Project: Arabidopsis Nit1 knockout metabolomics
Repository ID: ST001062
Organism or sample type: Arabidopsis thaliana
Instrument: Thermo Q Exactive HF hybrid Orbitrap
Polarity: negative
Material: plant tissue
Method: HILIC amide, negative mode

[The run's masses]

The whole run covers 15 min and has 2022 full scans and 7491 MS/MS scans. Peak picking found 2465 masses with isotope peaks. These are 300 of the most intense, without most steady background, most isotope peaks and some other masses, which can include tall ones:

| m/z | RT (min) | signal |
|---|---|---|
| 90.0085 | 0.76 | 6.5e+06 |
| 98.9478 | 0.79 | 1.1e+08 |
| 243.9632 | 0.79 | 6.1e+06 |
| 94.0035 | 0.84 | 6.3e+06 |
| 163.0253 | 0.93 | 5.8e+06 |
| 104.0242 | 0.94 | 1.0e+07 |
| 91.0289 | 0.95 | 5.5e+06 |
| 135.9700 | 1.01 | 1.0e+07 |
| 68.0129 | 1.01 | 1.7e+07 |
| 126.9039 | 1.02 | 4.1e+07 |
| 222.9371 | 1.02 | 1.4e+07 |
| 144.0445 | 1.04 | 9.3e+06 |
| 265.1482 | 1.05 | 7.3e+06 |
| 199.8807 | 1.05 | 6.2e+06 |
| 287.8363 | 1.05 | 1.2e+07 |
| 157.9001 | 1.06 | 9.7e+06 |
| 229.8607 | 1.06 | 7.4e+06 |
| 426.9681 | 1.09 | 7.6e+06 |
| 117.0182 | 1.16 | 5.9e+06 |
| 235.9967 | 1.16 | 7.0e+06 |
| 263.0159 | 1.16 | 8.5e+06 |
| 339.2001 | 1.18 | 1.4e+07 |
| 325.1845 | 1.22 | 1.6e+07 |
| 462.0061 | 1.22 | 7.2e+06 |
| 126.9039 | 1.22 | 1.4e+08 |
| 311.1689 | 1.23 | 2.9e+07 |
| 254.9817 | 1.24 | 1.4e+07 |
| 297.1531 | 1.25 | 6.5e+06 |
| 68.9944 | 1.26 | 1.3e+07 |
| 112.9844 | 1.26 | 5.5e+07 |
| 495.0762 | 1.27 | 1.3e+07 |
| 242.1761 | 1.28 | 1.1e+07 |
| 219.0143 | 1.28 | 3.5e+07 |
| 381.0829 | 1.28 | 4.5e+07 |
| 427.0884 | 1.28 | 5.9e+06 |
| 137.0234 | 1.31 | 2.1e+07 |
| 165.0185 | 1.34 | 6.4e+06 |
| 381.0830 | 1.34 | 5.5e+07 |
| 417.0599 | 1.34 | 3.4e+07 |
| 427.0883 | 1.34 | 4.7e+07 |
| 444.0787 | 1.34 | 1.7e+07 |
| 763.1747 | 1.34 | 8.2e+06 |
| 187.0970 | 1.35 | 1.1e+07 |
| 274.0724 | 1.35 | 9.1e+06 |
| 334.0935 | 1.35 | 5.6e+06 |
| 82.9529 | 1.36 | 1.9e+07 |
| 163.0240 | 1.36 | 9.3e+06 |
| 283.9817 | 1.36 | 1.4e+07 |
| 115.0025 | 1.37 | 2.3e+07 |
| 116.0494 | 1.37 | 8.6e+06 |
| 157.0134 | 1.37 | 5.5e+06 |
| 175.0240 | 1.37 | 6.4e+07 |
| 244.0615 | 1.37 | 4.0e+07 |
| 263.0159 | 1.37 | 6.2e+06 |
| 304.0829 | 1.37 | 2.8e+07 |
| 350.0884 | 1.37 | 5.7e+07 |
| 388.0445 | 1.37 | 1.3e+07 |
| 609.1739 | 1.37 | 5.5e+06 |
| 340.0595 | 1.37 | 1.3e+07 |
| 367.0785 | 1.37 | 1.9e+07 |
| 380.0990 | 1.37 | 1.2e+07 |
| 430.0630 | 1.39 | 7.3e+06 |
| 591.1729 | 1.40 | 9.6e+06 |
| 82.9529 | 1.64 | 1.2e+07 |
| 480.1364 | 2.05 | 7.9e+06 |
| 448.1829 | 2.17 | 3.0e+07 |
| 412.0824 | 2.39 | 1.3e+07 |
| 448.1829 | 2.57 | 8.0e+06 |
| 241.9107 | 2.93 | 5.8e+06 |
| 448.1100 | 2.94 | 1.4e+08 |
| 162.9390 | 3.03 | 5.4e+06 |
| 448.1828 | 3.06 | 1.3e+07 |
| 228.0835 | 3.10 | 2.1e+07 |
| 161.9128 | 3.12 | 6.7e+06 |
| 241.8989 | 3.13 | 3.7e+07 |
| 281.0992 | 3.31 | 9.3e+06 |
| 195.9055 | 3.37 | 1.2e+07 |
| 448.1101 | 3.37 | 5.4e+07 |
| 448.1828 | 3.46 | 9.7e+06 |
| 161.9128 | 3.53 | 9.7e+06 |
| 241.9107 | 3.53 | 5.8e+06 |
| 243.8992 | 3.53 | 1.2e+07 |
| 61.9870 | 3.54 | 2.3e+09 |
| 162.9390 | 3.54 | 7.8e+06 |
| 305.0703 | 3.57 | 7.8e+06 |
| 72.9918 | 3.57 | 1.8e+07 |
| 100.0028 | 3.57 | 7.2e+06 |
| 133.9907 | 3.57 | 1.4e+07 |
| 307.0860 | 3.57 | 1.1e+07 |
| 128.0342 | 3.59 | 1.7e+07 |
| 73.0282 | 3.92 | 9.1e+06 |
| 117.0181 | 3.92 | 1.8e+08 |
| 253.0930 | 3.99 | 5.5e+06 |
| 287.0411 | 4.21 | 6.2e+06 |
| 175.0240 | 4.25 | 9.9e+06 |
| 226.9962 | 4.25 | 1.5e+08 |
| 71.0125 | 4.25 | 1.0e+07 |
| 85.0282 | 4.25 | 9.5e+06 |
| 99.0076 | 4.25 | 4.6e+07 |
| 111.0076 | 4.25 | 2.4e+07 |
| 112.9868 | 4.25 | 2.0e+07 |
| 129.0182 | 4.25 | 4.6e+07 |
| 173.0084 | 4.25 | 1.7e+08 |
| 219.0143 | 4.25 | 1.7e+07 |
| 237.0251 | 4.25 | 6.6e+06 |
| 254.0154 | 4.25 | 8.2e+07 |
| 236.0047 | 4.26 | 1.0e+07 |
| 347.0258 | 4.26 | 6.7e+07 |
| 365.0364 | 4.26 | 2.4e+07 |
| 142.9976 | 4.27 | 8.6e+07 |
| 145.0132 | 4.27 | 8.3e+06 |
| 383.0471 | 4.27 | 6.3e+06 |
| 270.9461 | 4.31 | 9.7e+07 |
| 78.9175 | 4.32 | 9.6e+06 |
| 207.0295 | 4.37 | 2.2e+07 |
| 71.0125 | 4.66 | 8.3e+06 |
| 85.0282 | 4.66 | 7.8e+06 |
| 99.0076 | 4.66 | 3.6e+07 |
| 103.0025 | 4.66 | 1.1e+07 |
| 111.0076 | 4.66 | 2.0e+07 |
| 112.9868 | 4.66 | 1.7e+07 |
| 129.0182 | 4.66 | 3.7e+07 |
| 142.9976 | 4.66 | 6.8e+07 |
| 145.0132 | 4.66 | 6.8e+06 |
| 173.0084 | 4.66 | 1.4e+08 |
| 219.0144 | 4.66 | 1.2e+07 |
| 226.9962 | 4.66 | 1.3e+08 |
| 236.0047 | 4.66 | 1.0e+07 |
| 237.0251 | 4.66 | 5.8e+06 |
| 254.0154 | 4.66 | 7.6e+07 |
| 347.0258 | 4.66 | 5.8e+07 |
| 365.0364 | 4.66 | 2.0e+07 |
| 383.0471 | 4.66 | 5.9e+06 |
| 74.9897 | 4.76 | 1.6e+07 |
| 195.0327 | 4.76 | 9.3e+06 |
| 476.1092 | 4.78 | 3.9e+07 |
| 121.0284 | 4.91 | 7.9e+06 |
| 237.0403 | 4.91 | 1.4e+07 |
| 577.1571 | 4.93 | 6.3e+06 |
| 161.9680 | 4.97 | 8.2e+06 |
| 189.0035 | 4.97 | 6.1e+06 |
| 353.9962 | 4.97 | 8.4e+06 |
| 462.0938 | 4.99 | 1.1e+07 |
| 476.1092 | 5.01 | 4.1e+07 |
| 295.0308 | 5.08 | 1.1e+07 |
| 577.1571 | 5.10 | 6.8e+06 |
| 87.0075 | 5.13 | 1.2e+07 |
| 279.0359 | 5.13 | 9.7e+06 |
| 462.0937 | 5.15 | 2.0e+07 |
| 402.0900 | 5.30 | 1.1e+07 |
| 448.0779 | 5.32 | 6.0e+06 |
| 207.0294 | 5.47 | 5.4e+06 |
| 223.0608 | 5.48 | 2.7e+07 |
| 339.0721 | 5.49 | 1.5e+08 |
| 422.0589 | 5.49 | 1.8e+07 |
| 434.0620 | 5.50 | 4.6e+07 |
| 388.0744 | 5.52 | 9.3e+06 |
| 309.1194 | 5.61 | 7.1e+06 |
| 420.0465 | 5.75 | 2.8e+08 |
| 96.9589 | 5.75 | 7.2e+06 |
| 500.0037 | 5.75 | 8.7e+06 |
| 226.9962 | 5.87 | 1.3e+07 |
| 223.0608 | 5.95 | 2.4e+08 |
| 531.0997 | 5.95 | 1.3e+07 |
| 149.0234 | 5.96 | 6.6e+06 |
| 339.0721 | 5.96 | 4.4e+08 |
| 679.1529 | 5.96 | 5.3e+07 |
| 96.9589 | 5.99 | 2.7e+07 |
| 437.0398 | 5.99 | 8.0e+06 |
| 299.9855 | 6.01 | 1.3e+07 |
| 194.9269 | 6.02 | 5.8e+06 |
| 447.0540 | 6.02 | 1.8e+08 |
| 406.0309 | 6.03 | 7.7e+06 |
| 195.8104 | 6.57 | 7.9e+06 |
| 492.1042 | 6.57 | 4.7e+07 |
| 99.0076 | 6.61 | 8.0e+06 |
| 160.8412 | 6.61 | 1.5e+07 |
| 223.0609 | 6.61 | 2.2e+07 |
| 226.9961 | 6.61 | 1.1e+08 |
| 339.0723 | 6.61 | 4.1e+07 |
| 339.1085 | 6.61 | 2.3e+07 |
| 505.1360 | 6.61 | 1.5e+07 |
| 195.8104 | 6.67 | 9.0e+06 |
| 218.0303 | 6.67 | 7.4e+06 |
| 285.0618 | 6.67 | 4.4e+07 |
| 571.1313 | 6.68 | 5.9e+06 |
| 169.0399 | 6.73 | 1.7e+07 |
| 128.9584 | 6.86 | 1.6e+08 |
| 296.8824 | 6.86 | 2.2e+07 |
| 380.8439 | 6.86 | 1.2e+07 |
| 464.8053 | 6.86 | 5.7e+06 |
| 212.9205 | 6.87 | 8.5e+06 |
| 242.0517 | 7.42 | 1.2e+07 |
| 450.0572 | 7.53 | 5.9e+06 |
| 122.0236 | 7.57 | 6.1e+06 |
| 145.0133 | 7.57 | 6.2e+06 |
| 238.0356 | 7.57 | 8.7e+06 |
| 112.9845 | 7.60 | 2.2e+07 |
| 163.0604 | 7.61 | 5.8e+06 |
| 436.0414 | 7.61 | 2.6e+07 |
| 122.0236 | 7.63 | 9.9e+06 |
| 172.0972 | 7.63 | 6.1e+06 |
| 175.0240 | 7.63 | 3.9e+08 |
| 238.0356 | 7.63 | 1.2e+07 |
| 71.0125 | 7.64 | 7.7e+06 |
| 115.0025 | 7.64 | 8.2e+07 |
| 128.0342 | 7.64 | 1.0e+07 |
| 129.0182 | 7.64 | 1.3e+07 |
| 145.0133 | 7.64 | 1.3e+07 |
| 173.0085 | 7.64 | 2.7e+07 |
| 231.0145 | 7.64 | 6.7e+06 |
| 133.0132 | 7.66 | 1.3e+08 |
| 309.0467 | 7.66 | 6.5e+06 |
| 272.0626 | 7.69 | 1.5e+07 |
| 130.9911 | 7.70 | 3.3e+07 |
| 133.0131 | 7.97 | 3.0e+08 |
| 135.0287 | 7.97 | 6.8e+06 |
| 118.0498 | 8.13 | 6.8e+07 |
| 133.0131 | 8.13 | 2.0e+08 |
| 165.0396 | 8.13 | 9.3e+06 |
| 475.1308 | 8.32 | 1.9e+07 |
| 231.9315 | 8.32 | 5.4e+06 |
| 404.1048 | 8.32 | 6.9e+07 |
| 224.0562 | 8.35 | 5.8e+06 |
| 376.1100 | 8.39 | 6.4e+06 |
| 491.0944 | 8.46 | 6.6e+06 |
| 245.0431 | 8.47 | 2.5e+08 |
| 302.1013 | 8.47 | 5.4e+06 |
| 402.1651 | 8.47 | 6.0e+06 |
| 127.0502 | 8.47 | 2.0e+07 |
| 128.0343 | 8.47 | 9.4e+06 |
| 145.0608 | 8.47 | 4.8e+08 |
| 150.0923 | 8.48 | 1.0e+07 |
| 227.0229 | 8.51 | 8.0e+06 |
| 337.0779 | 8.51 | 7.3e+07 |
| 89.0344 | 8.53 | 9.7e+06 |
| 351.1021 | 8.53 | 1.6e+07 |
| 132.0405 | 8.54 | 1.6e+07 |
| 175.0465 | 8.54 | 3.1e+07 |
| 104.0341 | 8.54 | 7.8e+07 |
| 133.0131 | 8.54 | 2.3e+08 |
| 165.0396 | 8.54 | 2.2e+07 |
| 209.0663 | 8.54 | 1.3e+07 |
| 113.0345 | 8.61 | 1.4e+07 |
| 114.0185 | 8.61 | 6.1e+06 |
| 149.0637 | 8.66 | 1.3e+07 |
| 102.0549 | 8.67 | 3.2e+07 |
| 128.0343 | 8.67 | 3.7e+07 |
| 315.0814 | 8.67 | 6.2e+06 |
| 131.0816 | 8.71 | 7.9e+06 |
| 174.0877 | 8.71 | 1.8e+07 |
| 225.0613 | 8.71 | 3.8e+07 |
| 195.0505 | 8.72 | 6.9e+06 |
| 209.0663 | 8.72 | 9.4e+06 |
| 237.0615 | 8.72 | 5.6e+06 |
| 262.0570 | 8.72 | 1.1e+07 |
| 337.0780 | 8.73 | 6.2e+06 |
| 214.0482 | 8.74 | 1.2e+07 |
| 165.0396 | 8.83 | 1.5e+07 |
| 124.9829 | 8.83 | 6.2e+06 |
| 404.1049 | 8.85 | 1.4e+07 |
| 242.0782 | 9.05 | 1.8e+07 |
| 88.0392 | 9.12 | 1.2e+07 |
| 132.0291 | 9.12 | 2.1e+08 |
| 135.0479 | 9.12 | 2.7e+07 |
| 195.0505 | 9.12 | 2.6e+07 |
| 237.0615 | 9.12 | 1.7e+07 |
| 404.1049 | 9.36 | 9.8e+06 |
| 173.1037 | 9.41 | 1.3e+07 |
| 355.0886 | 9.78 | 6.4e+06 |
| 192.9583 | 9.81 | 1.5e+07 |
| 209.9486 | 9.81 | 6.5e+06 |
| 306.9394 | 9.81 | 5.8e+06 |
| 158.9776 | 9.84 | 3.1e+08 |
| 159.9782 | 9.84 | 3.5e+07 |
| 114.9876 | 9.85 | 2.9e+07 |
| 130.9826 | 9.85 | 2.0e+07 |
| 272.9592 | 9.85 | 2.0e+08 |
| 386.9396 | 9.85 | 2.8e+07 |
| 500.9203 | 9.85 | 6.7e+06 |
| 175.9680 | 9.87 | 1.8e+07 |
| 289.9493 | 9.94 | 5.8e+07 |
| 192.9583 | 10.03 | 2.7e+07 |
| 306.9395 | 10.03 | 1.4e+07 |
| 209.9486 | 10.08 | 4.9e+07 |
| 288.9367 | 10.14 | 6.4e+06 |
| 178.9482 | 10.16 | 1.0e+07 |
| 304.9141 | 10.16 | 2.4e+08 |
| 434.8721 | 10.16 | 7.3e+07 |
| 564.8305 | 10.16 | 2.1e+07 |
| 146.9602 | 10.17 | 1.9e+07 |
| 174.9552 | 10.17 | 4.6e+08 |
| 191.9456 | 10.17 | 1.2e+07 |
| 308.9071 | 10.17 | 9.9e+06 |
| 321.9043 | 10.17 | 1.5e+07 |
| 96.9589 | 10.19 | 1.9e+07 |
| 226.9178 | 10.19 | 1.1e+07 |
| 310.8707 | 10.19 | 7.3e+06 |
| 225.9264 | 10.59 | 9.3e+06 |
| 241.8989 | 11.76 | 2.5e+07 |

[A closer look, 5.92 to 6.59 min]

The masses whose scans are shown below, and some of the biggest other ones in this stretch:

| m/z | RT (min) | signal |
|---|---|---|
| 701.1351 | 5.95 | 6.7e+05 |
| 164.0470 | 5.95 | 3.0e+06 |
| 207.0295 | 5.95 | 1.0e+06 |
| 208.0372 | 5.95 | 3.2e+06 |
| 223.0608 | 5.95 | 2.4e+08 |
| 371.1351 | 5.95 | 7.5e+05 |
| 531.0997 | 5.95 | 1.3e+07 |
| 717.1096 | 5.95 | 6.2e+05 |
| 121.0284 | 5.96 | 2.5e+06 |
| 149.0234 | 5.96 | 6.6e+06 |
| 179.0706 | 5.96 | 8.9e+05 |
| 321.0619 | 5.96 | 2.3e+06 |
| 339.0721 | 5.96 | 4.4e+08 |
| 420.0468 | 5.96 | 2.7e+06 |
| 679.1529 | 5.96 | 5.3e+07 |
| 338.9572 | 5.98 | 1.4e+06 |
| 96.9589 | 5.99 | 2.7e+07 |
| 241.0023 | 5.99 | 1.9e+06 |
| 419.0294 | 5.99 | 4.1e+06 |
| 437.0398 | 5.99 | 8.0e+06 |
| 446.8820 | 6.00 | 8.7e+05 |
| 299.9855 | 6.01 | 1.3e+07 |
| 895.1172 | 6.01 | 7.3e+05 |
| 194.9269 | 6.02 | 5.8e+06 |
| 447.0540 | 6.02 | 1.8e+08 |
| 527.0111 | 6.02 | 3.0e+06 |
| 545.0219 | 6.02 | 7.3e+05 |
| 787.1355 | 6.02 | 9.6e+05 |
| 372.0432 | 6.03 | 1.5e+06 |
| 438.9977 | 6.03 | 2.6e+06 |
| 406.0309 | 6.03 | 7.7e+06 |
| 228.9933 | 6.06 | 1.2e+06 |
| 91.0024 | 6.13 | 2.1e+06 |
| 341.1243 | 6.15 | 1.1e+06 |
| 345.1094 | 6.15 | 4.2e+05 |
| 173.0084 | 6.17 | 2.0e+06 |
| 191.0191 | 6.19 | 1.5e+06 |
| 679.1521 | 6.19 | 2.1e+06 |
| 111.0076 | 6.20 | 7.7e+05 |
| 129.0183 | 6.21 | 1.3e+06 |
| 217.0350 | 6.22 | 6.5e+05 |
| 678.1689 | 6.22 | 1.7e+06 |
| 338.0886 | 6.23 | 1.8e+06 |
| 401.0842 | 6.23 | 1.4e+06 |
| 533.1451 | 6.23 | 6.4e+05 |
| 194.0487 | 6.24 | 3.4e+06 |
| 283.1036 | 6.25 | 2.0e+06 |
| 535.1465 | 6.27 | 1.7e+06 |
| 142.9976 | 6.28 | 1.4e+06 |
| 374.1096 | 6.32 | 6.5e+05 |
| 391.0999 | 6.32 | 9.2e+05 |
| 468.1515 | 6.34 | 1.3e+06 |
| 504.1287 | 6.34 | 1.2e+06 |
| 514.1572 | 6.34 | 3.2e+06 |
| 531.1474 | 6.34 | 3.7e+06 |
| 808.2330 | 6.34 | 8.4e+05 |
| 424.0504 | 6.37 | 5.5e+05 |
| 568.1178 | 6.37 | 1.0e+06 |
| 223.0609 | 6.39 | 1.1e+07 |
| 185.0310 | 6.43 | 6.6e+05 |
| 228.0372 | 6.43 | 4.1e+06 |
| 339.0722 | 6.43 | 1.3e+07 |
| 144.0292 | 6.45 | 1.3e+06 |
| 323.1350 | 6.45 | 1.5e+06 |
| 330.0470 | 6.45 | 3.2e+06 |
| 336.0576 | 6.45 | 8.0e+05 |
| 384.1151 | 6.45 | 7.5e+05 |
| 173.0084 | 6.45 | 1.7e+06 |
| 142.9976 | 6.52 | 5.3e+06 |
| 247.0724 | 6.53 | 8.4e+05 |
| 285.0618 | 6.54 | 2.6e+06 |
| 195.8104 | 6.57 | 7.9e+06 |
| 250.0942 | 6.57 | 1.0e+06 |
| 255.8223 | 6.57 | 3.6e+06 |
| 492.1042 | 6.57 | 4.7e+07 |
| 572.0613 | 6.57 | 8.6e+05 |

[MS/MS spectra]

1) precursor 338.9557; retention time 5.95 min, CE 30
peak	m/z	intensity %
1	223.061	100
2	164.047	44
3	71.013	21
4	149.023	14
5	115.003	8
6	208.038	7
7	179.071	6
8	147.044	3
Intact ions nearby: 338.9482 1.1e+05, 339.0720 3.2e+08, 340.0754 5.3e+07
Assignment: No formula scored well. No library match.

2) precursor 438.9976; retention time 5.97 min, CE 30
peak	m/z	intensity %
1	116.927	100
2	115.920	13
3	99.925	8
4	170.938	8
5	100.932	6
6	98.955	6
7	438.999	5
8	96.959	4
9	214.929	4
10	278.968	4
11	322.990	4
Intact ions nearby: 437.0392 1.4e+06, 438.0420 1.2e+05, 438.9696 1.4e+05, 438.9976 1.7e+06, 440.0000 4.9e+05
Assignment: Reads as inorganic or metal-containing ion. Confidence 0.80.

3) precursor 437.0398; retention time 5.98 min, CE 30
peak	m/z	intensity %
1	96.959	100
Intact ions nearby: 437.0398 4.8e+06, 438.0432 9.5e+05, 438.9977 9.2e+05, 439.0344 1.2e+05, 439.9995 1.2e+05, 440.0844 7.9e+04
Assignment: Best ion formula, uncertain: C15H17O13S-. This ion alone may not settle the call. Confidence 0.73.
Fragment ions:
  96.959 = HO4S-

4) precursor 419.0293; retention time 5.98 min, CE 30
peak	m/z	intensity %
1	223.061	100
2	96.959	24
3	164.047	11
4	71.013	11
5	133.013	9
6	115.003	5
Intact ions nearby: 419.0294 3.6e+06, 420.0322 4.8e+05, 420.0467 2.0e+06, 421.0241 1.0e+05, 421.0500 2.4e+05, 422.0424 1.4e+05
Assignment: Ion C15H15O12S-, likely [M-H]- of C15H16O12S; structure open.

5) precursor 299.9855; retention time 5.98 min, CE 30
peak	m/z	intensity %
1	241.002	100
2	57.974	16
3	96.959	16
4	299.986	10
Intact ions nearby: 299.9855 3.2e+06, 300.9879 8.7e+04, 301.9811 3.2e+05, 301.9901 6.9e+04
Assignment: Best ion formula, uncertain: C7H10NO8S2-. Confidence 0.50.
Fragment ions:
  57.974 = CNS-
  96.959 = HO4S-
  241.002 = C6H9O8S- loss of CHNS
  299.986 = C7H10NO8S2- precursor
Structure candidates for C7H11NO8S2 [M-H]-, most likely first:
  N#CSC1OC(COS(=O)(=O)O)C(O)C(O)C1O (in silico) 0.11
  other 0.89

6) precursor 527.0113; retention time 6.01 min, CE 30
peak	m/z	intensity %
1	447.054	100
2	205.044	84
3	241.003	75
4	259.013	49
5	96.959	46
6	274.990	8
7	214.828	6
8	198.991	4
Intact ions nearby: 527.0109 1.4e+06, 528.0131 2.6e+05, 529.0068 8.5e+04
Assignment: Best ion formula, uncertain: C16H19N2O12S3-. Confidence 0.66.
Fragment ions:
  96.959 = HO4S-
  198.991 = C4H7O7S-
Structure candidates for C16H20N2O12S3 [M-H]-, most likely first:
  (N-Sulfoindol-3-yl)methylglucosinolate, O=S(=O)(O)ON=C(Cc1cn(S(=O)(=O)O)c2ccccc12)SC1OC(CO)C(O)C(O)C1O 0.11
  O=S(=O)(O)OCC1OC(SC(Cc2c[nH]c3ccccc23)=NOS(=O)(=O)O)C(O)C(O)C1O (in silico) 0.04
  O=S(=O)(O)ON=C(Cc1c[nH]c2ccccc12)SC1OC(CO)C(OS(=O)(=O)O)C(O)C1O (in silico) 0.03
  other 0.82

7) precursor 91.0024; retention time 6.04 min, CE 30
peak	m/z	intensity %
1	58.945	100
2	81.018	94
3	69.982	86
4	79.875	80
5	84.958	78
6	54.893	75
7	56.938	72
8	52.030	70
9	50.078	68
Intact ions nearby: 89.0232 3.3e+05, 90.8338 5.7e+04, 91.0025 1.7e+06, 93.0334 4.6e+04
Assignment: Reads as inorganic or metal-containing ion. Confidence 0.65.

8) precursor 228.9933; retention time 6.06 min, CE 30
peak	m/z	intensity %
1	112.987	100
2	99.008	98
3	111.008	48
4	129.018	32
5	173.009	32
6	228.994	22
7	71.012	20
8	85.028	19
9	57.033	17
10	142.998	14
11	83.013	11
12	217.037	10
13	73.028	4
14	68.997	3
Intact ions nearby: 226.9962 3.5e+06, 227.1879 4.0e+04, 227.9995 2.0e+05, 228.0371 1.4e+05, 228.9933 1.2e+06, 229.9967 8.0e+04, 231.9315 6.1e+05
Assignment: Best ion formula, uncertain: C6H8ClO7-. The selected precursor is its M+2 isotope peak. Confidence 0.70.

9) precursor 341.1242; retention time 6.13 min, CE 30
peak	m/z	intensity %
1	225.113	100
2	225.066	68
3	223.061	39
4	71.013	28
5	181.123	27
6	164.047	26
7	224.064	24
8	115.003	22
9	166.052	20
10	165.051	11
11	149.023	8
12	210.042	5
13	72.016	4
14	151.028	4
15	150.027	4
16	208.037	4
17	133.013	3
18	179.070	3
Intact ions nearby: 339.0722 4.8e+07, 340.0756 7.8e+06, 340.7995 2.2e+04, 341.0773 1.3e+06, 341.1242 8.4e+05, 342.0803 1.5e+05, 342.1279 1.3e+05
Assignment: Ion C16H21O8-, likely [M-H]- of C16H22O8; structure open. Confidence 0.80. The spectrum may be mixed.
Fragment ions:
  71.013 = C3H3O2-
  115.003 = C4H3O4-
  149.023 = C8H5O3-
  181.123 = C11H17O2-
  223.061 = C11H11O5-
  225.113 = C12H17O4-

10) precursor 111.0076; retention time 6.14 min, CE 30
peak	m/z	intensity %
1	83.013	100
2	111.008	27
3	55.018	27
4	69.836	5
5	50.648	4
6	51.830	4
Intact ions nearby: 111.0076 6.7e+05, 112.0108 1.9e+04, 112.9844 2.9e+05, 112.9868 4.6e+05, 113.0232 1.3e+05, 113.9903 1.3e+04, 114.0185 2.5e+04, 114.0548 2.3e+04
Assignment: Ion C5H3O3-, likely [M-H]- of C5H4O3; structure open. This scan alone may not settle the call. Confidence 0.71.
Fragment ions:
  55.018 = C3H3O- loss of C2O2
  83.013 = C4H3O2- loss of CO
  111.008 = C5H3O3- precursor
Structure candidates for C5H4O3 [M-H]-, most likely first:
  3-hydroxy-2H-pyran-2-one, O=c1occcc1O 0.26
  3-Hydroxy-4H-pyran-4-one, O=c1ccocc1O 0.03
  other 0.71

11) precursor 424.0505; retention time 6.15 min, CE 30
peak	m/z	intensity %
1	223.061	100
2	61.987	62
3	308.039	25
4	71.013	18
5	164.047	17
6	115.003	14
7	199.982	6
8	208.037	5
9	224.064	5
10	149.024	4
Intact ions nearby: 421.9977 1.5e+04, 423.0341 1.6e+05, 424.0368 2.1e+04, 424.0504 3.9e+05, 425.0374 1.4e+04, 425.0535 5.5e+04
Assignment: No formula scored well. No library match.

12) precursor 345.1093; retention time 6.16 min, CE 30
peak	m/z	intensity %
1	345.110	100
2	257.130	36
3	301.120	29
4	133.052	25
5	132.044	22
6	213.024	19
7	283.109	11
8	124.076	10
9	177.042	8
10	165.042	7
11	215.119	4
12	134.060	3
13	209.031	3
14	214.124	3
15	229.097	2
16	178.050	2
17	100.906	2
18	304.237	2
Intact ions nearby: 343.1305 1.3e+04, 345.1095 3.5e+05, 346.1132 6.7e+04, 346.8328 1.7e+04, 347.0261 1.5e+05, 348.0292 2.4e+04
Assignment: Ion C17H17N2O6-, likely [M-H]- of C17H18N2O6; structure open. Confidence 0.85.
Fragment ions:
  124.076 = C7H10NO-
  132.044 = C8H6NO-
  134.060 = C8H8NO-
  178.050 = C9H8NO3-
  214.124 = C14H16NO-
  229.097 = C13H13N2O2-
  345.110 = C17H17N2O6- precursor

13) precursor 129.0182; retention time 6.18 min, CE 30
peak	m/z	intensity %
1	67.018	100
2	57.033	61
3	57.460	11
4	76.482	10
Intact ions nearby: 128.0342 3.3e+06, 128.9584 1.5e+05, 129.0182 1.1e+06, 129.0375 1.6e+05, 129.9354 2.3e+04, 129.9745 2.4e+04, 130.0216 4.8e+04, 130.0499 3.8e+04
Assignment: Composition C5H5O4-; not identified further. Confidence 1.00.
Fragment ions:
  57.033 = C3H5O- loss of C2O3
  67.018 = C4H3O- loss of CH2O3

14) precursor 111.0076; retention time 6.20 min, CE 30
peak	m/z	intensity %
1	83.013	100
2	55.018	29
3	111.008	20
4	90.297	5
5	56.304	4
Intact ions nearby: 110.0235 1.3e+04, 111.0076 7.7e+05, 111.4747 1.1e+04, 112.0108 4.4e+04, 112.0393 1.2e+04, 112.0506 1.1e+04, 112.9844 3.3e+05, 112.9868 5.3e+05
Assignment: Ion C5H3O3-, likely [M-H]- of C5H4O3; structure open. This scan alone may not settle the call. Confidence 0.80.
Fragment ions:
  55.018 = C3H3O- loss of C2O2
  83.013 = C4H3O2- loss of CO
  111.008 = C5H3O3- precursor

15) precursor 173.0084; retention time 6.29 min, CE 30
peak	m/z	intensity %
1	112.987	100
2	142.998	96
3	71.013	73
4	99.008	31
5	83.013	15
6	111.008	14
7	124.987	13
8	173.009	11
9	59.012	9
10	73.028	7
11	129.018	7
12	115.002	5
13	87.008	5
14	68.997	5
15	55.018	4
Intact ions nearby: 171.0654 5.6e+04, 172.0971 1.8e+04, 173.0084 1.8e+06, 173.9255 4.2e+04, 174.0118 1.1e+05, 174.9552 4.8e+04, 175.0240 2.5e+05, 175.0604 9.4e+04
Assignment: Dehydroascorbic acid, C6H6O6, [M-H]-, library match (level 2). SMILES O=C1OC(C(O)CO)C(=O)C1=O.
Fragment ions:
  55.018 = C3H3O-
  59.012 = C2H3O2- acetate or sugar cross-ring ion
  68.997 = C3HO2-
  71.013 = C3H3O2-
  73.028 = C3H5O2- loss of C3O4
  83.013 = C4H3O2- loss of C2H2O4
  87.008 = C3H3O3- loss of C3H2O3
  99.008 = C4H3O3- loss of C2H2O3
  111.008 = C5H3O3- loss of CH2O3
  112.987 = C4HO4- (*C1OC(=O)C(=O)C1=O)
  115.002 = C4H3O4- loss of C2H2O2
  129.018 = C5H5O4- loss of CO2
  142.998 = C5H3O5- loss of CH2O
  173.009 = C6H5O6- precursor

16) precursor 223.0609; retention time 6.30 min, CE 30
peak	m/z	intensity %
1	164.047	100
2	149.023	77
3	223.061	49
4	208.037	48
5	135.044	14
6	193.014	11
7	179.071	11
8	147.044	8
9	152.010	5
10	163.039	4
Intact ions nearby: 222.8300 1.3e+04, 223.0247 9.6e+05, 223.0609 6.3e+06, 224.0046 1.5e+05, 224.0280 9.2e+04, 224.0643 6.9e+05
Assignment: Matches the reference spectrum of Sinapic acid. Formula C11H12O5, ion [M-H]-, structure COc1cc(C=CC(=O)O)cc(OC)c1O.
Fragment ions:
  135.044 = C8H7O2- loss of C3H4O3
  149.023 = C8H5O3- loss of C3H6O2
  163.039 = C9H7O3- coumarate
  179.071 = C10H11O3- loss of CO2
  193.014 = C9H5O5- loss of C2H6
  223.061 = C11H11O5- precursor

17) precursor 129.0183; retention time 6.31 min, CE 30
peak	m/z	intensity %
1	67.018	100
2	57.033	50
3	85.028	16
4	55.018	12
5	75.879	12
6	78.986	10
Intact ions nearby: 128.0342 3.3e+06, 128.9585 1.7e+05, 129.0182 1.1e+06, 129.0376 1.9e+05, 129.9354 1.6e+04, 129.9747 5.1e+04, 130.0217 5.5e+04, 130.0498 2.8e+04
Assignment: Composition C5H5O4-; not identified further. Confidence 1.00.
Fragment ions:
  55.018 = C3H3O- loss of C2H2O3
  57.033 = C3H5O- loss of C2O3
  67.018 = C4H3O- loss of CH2O3
  85.028 = C4H5O2- loss of CO2

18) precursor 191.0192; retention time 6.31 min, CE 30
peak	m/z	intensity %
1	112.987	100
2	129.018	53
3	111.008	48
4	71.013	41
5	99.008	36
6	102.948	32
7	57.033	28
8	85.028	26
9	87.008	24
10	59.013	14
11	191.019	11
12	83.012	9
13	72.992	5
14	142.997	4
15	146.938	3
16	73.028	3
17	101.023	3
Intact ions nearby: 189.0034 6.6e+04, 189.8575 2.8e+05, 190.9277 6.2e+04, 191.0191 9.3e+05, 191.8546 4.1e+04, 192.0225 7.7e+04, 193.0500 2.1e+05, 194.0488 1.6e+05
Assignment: Composition C6H7O7-; not identified further. Confidence 1.00.
Fragment ions:
  57.033 = C3H5O-
  59.013 = C2H3O2-
  71.013 = C3H3O2-
  72.992 = C2HO3-
  83.012 = C4H3O2-
  85.028 = C4H5O2-
  87.008 = C3H3O3-
  99.008 = C4H3O3- loss of C2H4O4
  111.008 = C5H3O3- loss of CH4O4
  112.987 = C4HO4- loss of C2H6O3
  129.018 = C5H5O4- loss of CH2O3
  142.997 = C5H3O5- loss of CH4O2
  191.019 = C6H7O7- precursor

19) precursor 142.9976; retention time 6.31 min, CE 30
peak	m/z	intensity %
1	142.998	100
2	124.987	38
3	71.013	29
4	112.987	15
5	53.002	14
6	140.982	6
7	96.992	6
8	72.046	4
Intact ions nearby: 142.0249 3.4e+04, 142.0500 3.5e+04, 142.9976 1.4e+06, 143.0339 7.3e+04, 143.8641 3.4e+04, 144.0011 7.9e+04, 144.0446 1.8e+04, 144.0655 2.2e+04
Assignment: Composition C5H3O5-; not identified further. Confidence 0.91.
Fragment ions:
  53.002 = C3HO- loss of C2H2O4
  71.013 = C3H3O2- loss of C2O3
  96.992 = C4HO3- loss of CH2O2
  112.987 = C4HO4- loss of CH2O
  142.998 = C5H3O5- precursor

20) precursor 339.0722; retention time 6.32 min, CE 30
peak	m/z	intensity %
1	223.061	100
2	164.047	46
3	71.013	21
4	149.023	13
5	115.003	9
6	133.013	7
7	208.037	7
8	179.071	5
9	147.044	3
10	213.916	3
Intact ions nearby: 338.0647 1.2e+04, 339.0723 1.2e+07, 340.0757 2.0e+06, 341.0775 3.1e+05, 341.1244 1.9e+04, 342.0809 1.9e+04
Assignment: C15H16O9, seen as [M-H]-. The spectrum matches Sinapoyl malate, O(C)c1cc(C=CC(=O)OC(CC(=O)O)C(=O)O)cc(OC)c1O (MSI level 2).
Fragment ions:
  71.013 = C3H3O2-
  115.003 = C4H3O4- (*C(CC(=O)O)C(=O)O)
  133.013 = C4H5O5- (*OC(CC(=O)O)C(=O)O)
  147.044 = C9H7O2-
  149.023 = C8H5O3-
  179.071 = C10H11O3- (*C=Cc1cc(OC)c(O)c(OC)c1)
  223.061 = C11H11O5- (*OC(=O)C=Cc1cc(OC)c(O)c(OC)c1)

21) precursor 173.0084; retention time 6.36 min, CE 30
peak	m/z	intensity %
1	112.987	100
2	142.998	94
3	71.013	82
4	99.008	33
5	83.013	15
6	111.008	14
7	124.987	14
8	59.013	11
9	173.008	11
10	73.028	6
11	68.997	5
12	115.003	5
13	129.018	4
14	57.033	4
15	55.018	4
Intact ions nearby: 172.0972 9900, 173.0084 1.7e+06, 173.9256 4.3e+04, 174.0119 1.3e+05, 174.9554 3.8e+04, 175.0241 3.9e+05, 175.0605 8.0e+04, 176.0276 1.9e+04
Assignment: Dehydroascorbic acid, C6H6O6, [M-H]-, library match (level 2). SMILES O=C1OC(C(O)CO)C(=O)C1=O A positional isomer or stereoisomer could give the same spectrum.
Fragment ions:
  55.018 = C3H3O-
  57.033 = C3H5O-
  59.013 = C2H3O2- acetate or sugar cross-ring ion
  68.997 = C3HO2-
  71.013 = C3H3O2-
  73.028 = C3H5O2- loss of C3O4
  83.013 = C4H3O2- loss of C2H2O4
  99.008 = C4H3O3- loss of C2H2O3
  111.008 = C5H3O3- loss of CH2O3
  112.987 = C4HO4- (*C1OC(=O)C(=O)C1=O)
  115.003 = C4H3O4- loss of C2H2O2
  129.018 = C5H5O4- loss of CO2
  142.998 = C5H3O5- loss of CH2O
  173.008 = C6H5O6- precursor

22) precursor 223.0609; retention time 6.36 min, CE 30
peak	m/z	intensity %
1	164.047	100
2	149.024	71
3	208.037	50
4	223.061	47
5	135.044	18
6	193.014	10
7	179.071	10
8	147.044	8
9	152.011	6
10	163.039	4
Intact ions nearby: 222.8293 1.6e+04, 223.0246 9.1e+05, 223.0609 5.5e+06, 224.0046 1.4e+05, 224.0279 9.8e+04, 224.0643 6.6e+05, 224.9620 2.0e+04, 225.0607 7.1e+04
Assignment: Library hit: Sinapic acid; C11H12O5; [M-H]-; COc1cc(C=CC(=O)O)cc(OC)c1O. Stereochemistry is not determined.
Fragment ions:
  135.044 = C8H7O2- loss of C3H4O3
  149.024 = C8H5O3- loss of C3H6O2
  163.039 = C9H7O3- coumarate
  179.071 = C10H11O3- loss of CO2
  193.014 = C9H5O5- loss of C2H6
  223.061 = C11H11O5- precursor

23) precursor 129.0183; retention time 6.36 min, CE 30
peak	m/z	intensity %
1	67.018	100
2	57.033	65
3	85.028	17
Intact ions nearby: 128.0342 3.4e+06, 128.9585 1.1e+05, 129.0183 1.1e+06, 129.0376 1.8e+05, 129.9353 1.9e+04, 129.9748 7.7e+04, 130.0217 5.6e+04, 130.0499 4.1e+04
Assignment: Composition C5H5O4-; not identified further. Confidence 1.00.
Fragment ions:
  57.033 = C3H5O- loss of C2O3
  67.018 = C4H3O- loss of CH2O3
  85.028 = C4H5O2- loss of CO2

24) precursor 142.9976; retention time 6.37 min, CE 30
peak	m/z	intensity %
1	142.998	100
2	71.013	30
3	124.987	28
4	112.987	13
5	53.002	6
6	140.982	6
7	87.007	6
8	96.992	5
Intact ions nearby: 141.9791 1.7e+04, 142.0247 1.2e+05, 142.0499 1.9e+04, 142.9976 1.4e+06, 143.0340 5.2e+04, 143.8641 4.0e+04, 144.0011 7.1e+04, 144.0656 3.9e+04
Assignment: Composition C5H3O5-; not identified further. Confidence 0.91.
Fragment ions:
  53.002 = C3HO- loss of C2H2O4
  71.013 = C3H3O2- loss of C2O3
  87.007 = C3H3O3- loss of C2O2
  96.992 = C4HO3- loss of CH2O2
  112.987 = C4HO4- loss of CH2O
  142.998 = C5H3O5- precursor

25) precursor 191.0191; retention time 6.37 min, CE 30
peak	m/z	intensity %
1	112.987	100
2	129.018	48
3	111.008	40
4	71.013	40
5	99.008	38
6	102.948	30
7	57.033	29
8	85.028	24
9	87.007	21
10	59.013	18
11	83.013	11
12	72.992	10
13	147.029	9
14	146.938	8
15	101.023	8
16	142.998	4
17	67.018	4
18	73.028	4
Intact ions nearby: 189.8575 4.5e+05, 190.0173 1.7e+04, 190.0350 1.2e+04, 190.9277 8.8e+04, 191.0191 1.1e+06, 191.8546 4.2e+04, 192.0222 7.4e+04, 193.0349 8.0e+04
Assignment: Composition C6H7O7-; not identified further. Confidence 1.00.
Fragment ions:
  57.033 = C3H5O-
  59.013 = C2H3O2-
  71.013 = C3H3O2-
  72.992 = C2HO3-
  83.013 = C4H3O2-
  85.028 = C4H5O2-
  87.007 = C3H3O3-
  99.008 = C4H3O3- loss of C2H4O4
  101.023 = C4H5O3- loss of C2H2O4
  111.008 = C5H3O3- loss of CH4O4
  112.987 = C4HO4- loss of C2H6O3
  129.018 = C5H5O4- loss of CH2O3
  142.998 = C5H3O5- loss of CH4O2
  147.029 = C5H7O5- loss of CO2

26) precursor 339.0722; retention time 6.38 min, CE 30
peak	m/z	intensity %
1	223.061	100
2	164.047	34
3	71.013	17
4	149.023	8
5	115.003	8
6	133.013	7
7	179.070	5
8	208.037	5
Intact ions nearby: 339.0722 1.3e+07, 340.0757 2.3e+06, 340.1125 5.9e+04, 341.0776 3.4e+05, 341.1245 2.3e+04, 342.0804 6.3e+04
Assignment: [M-H]- of Sinapoyl malate (C15H16O9); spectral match. COc1cc(C=CC(=O)OC(CC(=O)O)C(=O)O)cc(OC)c1O A positional isomer or stereoisomer could give the same spectrum.
Fragment ions:
  71.013 = C3H3O2-
  115.003 = C4H3O4- (*C(CC(=O)O)C(=O)O)
  133.013 = C4H5O5- (*OC(CC(=O)O)C(=O)O)
  149.023 = C8H5O3-
  179.070 = C10H11O3- (*C=Cc1cc(OC)c(O)c(OC)c1)
  223.061 = C11H11O5- (*OC(=O)C=Cc1cc(OC)c(O)c(OC)c1)

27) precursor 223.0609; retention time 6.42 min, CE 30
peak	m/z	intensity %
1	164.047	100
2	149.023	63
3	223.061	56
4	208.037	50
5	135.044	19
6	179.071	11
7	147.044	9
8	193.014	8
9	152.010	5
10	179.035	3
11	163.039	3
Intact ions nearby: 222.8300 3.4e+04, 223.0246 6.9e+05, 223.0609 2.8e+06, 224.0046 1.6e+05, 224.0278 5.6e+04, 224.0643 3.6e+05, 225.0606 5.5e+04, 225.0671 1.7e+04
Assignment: [M-H]-, C11H12O5, COc1cc(C=CC(=O)O)cc(OC)c1O, Sinapic acid [level 2].
Fragment ions:
  135.044 = C8H7O2- loss of C3H4O3
  149.023 = C8H5O3- loss of C3H6O2
  163.039 = C9H7O3- coumarate
  179.071 = C10H11O3- loss of CO2
  193.014 = C9H5O5- loss of C2H6
  223.061 = C11H11O5- precursor

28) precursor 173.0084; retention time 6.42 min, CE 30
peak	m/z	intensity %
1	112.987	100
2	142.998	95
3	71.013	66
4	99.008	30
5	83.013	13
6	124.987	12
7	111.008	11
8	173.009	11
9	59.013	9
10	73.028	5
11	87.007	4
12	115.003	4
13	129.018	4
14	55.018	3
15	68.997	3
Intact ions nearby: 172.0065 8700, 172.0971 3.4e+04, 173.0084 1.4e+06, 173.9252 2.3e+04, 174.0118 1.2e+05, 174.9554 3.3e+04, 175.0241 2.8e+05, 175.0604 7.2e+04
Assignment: Neutral formula C6H6O6 ([M-H]-); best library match Dehydroascorbic acid, SMILES C1(C(O)CO)OC(=O)C(=O)C1=O.
Fragment ions:
  55.018 = C3H3O-
  59.013 = C2H3O2- acetate or sugar cross-ring ion
  68.997 = C3HO2-
  71.013 = C3H3O2-
  73.028 = C3H5O2- loss of C3O4
  83.013 = C4H3O2- loss of C2H2O4
  87.007 = C3H3O3- loss of C3H2O3
  99.008 = C4H3O3- loss of C2H2O3
  111.008 = C5H3O3- loss of CH2O3
  112.987 = C4HO4- (*C1OC(=O)C(=O)C1=O)
  115.003 = C4H3O4- loss of C2H2O2
  129.018 = C5H5O4- loss of CO2
  142.998 = C5H3O5- loss of CH2O
  173.009 = C6H5O6- precursor

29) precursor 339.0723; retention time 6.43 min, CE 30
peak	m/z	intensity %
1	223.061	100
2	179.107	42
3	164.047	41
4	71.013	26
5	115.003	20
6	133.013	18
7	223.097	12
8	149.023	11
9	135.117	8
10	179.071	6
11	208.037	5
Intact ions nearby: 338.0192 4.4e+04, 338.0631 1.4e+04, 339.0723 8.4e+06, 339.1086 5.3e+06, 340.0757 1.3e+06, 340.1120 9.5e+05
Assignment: [M-H]- of C15H16O9. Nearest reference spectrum Sinapoyl malate, COc1cc(C=CC(=O)OC(CC(=O)O)C(=O)O)cc(OC)c1O; the fit is partial, so an isomer is as likely.
Fragment ions:
  71.013 = C3H3O2-
  115.003 = C4H3O4-
  133.013 = C4H5O5-
  149.023 = C8H5O3-
  179.071 = C10H11O3-
  223.061 = C11H11O5-

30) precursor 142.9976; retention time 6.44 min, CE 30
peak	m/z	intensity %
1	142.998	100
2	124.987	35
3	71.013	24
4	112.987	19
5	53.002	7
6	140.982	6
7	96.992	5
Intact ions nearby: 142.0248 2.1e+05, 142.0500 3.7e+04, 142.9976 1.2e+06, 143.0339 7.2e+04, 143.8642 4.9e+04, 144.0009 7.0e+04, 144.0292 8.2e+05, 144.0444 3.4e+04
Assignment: Composition C5H3O5-; not identified further. Confidence 0.91.
Fragment ions:
  53.002 = C3HO- loss of C2H2O4
  71.013 = C3H3O2- loss of C2O3
  96.992 = C4HO3- loss of CH2O2
  112.987 = C4HO4- loss of CH2O
  142.998 = C5H3O5- precursor

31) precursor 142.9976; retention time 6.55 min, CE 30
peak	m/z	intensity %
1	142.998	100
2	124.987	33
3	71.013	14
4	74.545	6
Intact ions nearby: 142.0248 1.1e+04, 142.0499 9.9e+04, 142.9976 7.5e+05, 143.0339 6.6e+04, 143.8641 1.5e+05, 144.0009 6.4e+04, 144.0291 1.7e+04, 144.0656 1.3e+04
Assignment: Best ion formula, uncertain: C5H3O5-. This scan alone may not settle the call. Confidence 0.90.
Fragment ions:
  71.013 = C3H3O2- loss of C2O3
  142.998 = C5H3O5- precursor

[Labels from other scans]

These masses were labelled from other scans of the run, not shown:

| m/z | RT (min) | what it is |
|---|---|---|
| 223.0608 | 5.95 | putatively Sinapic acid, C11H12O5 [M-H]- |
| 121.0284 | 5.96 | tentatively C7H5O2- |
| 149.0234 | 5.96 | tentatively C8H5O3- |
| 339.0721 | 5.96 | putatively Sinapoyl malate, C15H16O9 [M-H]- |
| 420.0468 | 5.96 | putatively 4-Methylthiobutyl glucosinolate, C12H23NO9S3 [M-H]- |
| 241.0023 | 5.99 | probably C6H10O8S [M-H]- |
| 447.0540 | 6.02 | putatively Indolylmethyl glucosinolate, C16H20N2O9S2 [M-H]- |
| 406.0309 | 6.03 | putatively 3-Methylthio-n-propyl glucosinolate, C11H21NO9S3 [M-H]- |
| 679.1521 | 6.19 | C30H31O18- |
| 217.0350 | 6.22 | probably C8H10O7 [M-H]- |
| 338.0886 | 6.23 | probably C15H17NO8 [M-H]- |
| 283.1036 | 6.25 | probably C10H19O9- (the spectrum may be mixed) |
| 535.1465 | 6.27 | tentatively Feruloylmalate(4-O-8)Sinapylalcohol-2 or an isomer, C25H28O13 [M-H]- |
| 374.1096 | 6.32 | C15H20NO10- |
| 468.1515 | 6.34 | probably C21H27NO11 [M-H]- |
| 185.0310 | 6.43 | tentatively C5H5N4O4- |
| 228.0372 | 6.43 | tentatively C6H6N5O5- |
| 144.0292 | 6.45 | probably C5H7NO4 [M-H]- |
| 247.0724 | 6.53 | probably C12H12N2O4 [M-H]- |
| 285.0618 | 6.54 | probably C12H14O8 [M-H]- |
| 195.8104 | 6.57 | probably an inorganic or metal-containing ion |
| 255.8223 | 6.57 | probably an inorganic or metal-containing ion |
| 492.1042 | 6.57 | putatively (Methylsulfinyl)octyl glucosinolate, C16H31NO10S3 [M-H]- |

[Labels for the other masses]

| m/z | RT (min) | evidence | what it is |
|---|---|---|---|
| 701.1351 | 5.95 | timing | probably [2M+Na-2H]- of the molecule that gives 339.0721 (putatively Sinapoyl malate) |
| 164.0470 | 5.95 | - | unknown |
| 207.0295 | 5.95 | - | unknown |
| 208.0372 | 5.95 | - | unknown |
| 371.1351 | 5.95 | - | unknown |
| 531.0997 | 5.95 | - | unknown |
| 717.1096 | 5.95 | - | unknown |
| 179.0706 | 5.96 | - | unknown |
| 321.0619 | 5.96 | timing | probably [M-H-H2O]- of the molecule that gives 339.0721 (putatively Sinapoyl malate) |
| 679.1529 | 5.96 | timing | probably [2M-H]- of the molecule that gives 339.0721 (putatively Sinapoyl malate) |
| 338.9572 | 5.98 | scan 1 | unknown |
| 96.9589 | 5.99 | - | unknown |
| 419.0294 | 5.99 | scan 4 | probably C15H16O12S [M-H]- |
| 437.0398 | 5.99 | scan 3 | tentatively C15H17O13S- |
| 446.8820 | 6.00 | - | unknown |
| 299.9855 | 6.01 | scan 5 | tentatively C7H10NO8S2- |
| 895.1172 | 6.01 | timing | probably [2M-H]- of the molecule that gives 447.0540 (putatively Indolylmethyl glucosinolate) |
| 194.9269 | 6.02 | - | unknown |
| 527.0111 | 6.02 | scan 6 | tentatively C16H19N2O12S3- |
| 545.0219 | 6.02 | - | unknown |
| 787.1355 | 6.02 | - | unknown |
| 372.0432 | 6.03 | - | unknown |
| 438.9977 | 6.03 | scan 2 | probably an inorganic or metal-containing ion |
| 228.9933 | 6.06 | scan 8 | perhaps an isotope peak of C6H8ClO7- |
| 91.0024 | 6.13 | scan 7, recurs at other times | probably an inorganic or metal-containing ion (perhaps background, or a peak's tail) |
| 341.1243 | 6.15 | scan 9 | probably C16H22O8 [M-H]- (the spectrum may be mixed) |
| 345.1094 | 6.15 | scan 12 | probably C17H18N2O6 [M-H]- |
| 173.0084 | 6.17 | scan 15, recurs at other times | putatively Dehydroascorbic acid, C6H6O6 [M-H]- (perhaps background, or a peak's tail) |
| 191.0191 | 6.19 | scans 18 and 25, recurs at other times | C6H7O7- (perhaps background, or a peak's tail) |
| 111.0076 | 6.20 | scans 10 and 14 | probably C5H4O3 [M-H]- |
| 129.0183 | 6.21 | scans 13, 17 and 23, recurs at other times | C5H5O4- (perhaps background, or a peak's tail) |
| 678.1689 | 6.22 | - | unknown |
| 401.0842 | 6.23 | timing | probably [M+NO3]- of the molecule that gives 338.0886 (C15H17NO8) |
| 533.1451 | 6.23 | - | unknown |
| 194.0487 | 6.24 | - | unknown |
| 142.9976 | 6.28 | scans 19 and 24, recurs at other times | C5H3O5- (perhaps background, or a peak's tail) |
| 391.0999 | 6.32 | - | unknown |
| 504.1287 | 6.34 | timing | probably [M+Cl]- of the molecule that gives 468.1515 (C21H27NO11) |
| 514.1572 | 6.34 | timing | probably [M+HCOO]- of the molecule that gives 468.1515 (C21H27NO11) |
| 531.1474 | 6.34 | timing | probably [M+NO3]- of the molecule that gives 468.1515 (C21H27NO11) |
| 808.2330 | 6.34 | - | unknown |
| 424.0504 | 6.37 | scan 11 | unknown |
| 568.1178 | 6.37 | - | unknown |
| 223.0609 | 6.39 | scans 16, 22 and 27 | putatively Sinapic acid, C11H12O5 [M-H]- |
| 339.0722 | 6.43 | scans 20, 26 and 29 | putatively Sinapoyl malate, C15H16O9 [M-H]- |
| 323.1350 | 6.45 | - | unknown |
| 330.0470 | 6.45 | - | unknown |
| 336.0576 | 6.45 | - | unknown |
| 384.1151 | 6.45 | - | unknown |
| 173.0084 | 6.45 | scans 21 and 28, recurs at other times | putatively Dehydroascorbic acid, C6H6O6 [M-H]- (perhaps background, or a peak's tail) |
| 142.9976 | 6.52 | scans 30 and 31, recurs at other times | C5H3O5- (perhaps background, or a peak's tail) |
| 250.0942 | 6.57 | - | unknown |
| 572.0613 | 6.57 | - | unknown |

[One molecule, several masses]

- At 5.96 min, 4 masses probably come from one molecule, putatively Sinapoyl malate (C15H16O9): 339.0721 [M-H]-, 321.0619 [M-H-H2O]-, 679.1529 [2M-H]- and 701.1351 [2M+Na-2H]-.
- At 6.02 min, 2 masses probably come from one molecule, putatively Indolylmethyl glucosinolate (C16H20N2O9S2): 447.0540 [M-H]- and 895.1172 [2M-H]-.
- At 6.23 min, 2 masses probably come from one molecule, C15H17NO8: 338.0886 [M-H]- and 401.0842 [M+NO3]-.
- At 6.34 min, 4 masses probably come from one molecule, C21H27NO11: 468.1515 [M-H]-, 514.1572 [M+HCOO]-, 504.1287 [M+Cl]- and 531.1474 [M+NO3]-.